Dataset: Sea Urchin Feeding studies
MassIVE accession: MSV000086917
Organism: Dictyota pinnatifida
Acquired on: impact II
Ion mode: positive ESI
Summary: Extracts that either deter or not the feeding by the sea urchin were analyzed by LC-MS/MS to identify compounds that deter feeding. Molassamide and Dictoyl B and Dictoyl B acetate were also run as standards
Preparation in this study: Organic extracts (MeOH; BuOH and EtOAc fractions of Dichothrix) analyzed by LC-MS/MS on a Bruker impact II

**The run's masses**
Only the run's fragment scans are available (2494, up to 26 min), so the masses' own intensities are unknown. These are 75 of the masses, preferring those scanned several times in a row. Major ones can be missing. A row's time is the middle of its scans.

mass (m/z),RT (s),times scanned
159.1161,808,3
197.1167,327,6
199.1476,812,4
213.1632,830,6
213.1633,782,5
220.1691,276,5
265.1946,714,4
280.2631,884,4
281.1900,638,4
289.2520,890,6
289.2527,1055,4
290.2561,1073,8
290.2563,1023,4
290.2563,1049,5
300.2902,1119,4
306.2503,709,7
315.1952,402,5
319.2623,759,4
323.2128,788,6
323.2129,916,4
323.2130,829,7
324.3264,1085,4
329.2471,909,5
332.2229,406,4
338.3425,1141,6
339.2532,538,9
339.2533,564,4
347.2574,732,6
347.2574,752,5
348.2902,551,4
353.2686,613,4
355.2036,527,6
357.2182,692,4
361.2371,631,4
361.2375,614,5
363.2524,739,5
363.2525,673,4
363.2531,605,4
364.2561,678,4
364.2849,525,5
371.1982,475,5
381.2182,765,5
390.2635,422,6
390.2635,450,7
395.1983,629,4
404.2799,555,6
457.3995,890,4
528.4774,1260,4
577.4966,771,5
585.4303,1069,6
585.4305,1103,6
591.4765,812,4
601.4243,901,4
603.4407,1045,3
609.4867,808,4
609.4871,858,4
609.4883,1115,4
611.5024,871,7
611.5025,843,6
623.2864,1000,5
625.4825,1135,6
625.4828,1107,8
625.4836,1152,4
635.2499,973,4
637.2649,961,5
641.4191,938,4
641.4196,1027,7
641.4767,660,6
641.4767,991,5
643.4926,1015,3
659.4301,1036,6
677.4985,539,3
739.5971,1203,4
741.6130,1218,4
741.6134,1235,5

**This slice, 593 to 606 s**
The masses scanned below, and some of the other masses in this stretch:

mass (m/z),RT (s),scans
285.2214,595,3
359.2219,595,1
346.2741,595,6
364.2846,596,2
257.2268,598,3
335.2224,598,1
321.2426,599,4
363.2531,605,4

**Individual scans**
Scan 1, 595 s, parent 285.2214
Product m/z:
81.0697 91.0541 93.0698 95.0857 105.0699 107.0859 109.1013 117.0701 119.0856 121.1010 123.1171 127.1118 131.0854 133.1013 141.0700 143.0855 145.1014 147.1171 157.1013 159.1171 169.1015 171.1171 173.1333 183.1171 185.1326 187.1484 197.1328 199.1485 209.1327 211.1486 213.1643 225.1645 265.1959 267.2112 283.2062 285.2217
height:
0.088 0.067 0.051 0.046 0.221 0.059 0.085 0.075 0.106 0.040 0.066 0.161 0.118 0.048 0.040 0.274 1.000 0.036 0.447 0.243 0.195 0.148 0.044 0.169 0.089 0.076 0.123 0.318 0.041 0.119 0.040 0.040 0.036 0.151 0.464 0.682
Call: Assigned product ions: 267.2112 C20H27+, 119.0856 C9H11+, 117.0701 C9H9+, 109.1013 C8H13+, 105.0699 C8H9+, 81.0697 C6H9+. Ion formula C20H29O+; adduct and structure open. Confidence 1.00.

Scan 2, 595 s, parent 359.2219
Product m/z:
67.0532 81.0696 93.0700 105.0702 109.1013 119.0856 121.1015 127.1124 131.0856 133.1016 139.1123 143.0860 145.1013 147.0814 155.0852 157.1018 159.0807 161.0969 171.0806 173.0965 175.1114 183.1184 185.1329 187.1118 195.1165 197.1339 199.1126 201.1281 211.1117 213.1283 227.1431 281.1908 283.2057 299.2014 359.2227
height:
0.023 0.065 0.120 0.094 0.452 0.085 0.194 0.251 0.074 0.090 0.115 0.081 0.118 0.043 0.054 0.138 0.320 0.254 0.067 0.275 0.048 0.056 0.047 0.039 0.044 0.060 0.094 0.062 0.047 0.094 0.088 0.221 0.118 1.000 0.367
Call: Mass differences fit C2H4O2 to 299.2014. Fragments: 283.2057 C20H27O+, 173.0965 C12H13O+, 159.0807 C11H11O+, 139.1123 C9H15O+, 109.1013 C8H13+, 93.0700 C7H9+. Ion formula C22H31O4+; adduct and structure open. Confidence 1.00.

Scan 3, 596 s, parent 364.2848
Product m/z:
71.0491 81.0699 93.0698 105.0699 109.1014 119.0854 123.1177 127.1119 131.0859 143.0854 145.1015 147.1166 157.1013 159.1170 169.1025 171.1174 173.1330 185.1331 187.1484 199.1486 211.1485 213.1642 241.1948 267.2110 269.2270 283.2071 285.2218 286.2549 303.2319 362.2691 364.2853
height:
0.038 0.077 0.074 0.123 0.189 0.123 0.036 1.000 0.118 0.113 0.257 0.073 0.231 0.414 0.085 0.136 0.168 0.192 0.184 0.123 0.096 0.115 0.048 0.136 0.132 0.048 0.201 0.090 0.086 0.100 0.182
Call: Assigned product ions: 285.2218 C20H29O+, 109.1014 C8H13+. Ion formula C22H38NO3+; adduct and structure open. Confidence 0.96.

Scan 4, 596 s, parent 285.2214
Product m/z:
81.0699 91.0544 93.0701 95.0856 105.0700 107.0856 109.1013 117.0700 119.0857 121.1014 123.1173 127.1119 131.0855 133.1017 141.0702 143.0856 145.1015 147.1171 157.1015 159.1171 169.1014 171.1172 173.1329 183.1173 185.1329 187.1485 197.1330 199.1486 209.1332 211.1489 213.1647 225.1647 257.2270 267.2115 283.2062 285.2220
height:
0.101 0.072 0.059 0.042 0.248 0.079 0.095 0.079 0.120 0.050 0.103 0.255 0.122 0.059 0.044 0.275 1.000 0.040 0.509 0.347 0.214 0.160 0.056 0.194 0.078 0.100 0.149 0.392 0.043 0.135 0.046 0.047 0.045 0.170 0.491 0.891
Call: Assigned product ions: 123.1173 C9H15+, 119.0857 C9H11+, 105.0700 C8H9+. Ion formula C20H29O+; adduct and structure open. Confidence 1.00.

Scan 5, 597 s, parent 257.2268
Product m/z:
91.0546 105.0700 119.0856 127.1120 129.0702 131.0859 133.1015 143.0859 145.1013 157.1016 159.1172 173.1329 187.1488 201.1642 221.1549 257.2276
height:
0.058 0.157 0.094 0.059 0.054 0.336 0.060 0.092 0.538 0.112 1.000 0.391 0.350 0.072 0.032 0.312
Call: Peaks explained: 201.1642 C15H21+, 119.0856 C9H11+, 105.0700 C8H9+. Ion formula C19H29+; adduct and structure open. Confidence 0.98.

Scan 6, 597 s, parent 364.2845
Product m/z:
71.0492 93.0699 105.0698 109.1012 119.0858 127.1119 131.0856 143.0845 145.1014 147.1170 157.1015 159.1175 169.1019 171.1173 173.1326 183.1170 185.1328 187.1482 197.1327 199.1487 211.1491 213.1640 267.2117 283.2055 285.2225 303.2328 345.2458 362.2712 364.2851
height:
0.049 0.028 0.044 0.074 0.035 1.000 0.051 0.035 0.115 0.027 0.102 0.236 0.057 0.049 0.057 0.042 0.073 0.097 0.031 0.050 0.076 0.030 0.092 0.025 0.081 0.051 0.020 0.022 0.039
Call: Fragment formulas: 109.1012 C8H13+, 71.0492 C4H7O+. Ion formula C22H38NO3+; adduct and structure open. Confidence 0.96.

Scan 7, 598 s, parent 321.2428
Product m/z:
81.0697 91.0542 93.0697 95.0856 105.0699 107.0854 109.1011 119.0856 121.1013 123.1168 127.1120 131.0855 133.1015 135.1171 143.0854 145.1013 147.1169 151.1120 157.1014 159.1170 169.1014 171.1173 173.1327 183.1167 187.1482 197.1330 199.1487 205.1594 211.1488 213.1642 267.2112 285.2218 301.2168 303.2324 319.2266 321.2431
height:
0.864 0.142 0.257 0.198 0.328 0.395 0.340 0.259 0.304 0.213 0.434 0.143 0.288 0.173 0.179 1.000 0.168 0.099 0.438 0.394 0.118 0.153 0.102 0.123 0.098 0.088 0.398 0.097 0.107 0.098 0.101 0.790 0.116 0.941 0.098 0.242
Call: Fragment formulas: 303.2324 C20H31O2+, 81.0697 C6H9+. Ion formula C20H33O3+; adduct and structure open. Confidence 1.00.

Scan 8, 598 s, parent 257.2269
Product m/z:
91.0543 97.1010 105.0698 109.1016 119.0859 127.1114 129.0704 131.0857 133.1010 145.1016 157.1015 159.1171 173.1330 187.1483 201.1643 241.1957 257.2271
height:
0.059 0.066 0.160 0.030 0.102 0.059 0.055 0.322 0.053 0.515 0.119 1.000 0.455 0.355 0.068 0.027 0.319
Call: Fragments: 119.0859 C9H11+, 105.0698 C8H9+. Ion formula C19H29+; adduct and structure open. Confidence 0.98.

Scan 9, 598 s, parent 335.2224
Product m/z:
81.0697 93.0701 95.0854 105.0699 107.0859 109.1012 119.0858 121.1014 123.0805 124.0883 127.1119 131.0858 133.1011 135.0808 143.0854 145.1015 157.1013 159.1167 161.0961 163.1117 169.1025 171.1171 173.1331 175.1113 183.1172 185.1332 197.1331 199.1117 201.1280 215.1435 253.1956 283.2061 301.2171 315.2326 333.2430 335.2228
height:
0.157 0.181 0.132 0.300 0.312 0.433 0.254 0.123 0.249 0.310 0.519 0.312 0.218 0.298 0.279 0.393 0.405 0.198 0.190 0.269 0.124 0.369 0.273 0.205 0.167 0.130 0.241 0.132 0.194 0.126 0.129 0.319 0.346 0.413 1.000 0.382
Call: Peaks explained: 135.0808 C9H11O+, 109.1012 C8H13+, 107.0859 C8H11+, 105.0699 C8H9+. Ion formula C20H31O4+; adduct and structure open. Confidence 1.00.

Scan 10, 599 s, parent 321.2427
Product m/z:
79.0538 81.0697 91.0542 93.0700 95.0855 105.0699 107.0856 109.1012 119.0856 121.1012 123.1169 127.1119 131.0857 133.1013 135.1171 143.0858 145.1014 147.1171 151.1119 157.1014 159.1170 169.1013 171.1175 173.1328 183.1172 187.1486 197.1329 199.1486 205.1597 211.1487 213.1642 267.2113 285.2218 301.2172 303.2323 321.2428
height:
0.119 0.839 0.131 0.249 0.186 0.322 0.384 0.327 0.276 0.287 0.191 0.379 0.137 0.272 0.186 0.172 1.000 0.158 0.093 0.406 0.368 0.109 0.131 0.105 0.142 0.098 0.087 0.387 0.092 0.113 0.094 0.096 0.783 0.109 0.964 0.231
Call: Assigned product ions: 303.2323 C20H31O2+, 285.2218 C20H29O+, 109.1012 C8H13+, 107.0856 C8H11+, 105.0699 C8H9+, 81.0697 C6H9+. Ion formula C20H33O3+; adduct and structure open. Confidence 1.00.

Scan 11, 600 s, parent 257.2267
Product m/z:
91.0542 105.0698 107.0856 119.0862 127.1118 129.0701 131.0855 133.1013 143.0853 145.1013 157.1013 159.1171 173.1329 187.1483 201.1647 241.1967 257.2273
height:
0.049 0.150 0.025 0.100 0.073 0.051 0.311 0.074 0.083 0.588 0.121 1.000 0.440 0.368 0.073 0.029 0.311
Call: Fragment formulas: 129.0701 C10H9+, 105.0698 C8H9+, 91.0542 C7H7+. Ion formula C19H29+; adduct and structure open. Confidence 0.98.

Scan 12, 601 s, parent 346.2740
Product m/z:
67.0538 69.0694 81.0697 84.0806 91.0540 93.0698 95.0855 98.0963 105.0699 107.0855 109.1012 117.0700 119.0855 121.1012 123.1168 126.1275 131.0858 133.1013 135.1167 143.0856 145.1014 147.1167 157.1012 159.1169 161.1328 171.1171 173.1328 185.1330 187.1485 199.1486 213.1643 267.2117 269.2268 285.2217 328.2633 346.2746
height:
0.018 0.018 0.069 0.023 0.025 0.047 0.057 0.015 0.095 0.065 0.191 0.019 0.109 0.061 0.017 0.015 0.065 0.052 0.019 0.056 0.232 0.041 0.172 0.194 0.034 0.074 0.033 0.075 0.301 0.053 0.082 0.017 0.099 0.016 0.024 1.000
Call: Peaks explained: 269.2268 C20H29+, 213.1643 C16H21+, 119.0855 C9H11+, 109.1012 C8H13+, 105.0699 C8H9+, 81.0697 C6H9+. Ion formula C22H36NO2+; adduct and structure open. Confidence 1.00.

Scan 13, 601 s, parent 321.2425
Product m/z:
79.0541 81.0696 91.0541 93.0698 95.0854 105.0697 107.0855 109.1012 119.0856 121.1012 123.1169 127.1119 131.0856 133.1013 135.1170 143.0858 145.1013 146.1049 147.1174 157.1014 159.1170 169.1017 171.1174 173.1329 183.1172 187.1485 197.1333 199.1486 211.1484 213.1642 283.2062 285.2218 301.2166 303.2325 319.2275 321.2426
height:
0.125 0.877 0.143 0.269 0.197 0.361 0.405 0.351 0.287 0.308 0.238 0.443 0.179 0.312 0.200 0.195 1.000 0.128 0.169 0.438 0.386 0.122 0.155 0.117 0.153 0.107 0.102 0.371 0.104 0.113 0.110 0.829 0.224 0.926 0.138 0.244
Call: Fragment formulas: 303.2325 C20H31O2+, 285.2218 C20H29O+, 107.0855 C8H11+, 81.0696 C6H9+. Ion formula C20H33O3+; adduct and structure open. Confidence 1.00.

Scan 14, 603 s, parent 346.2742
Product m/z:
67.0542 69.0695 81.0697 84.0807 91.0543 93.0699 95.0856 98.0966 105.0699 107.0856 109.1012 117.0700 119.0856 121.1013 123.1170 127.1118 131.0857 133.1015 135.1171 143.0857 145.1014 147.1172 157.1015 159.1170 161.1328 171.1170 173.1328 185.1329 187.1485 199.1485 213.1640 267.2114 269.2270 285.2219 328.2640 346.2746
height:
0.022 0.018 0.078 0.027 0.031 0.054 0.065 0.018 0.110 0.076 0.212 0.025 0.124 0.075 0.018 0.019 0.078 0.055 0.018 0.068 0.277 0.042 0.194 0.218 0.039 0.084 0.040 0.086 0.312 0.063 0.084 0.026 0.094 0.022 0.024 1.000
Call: Fragments: 269.2270 C20H29+, 119.0856 C9H11+, 109.1012 C8H13+, 105.0699 C8H9+. Ion formula C22H36NO2+; adduct and structure open. Confidence 1.00.

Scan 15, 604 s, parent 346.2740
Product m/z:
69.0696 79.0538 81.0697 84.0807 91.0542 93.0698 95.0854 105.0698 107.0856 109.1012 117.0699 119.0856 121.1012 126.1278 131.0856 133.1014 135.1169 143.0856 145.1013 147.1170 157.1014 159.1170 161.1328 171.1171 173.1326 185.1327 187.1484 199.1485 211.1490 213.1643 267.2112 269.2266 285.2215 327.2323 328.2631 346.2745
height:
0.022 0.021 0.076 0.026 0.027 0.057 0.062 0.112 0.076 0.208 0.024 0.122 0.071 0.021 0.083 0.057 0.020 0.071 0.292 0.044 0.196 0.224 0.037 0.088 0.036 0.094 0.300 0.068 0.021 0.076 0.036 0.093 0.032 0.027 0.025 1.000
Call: Peaks explained: 119.0856 C9H11+, 109.1012 C8H13+, 105.0698 C8H9+. Ion formula C22H36NO2+; adduct and structure open. Confidence 1.00.

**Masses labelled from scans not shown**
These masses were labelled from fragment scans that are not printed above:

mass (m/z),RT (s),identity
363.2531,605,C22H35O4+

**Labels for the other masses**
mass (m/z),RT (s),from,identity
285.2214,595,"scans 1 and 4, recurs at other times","C20H29O+ (perhaps background, or a peak's tail)"
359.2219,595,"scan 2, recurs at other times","C22H31O4+ (perhaps background, or a peak's tail)"
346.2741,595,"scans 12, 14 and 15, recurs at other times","C22H36NO2+ (perhaps background, or a peak's tail)"
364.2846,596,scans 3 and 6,C22H38NO3+
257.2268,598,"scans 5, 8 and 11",C19H29+
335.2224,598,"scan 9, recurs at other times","C20H31O4+ (perhaps background, or a peak's tail)"
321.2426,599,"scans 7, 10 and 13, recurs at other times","C20H33O3+ (perhaps background, or a peak's tail)"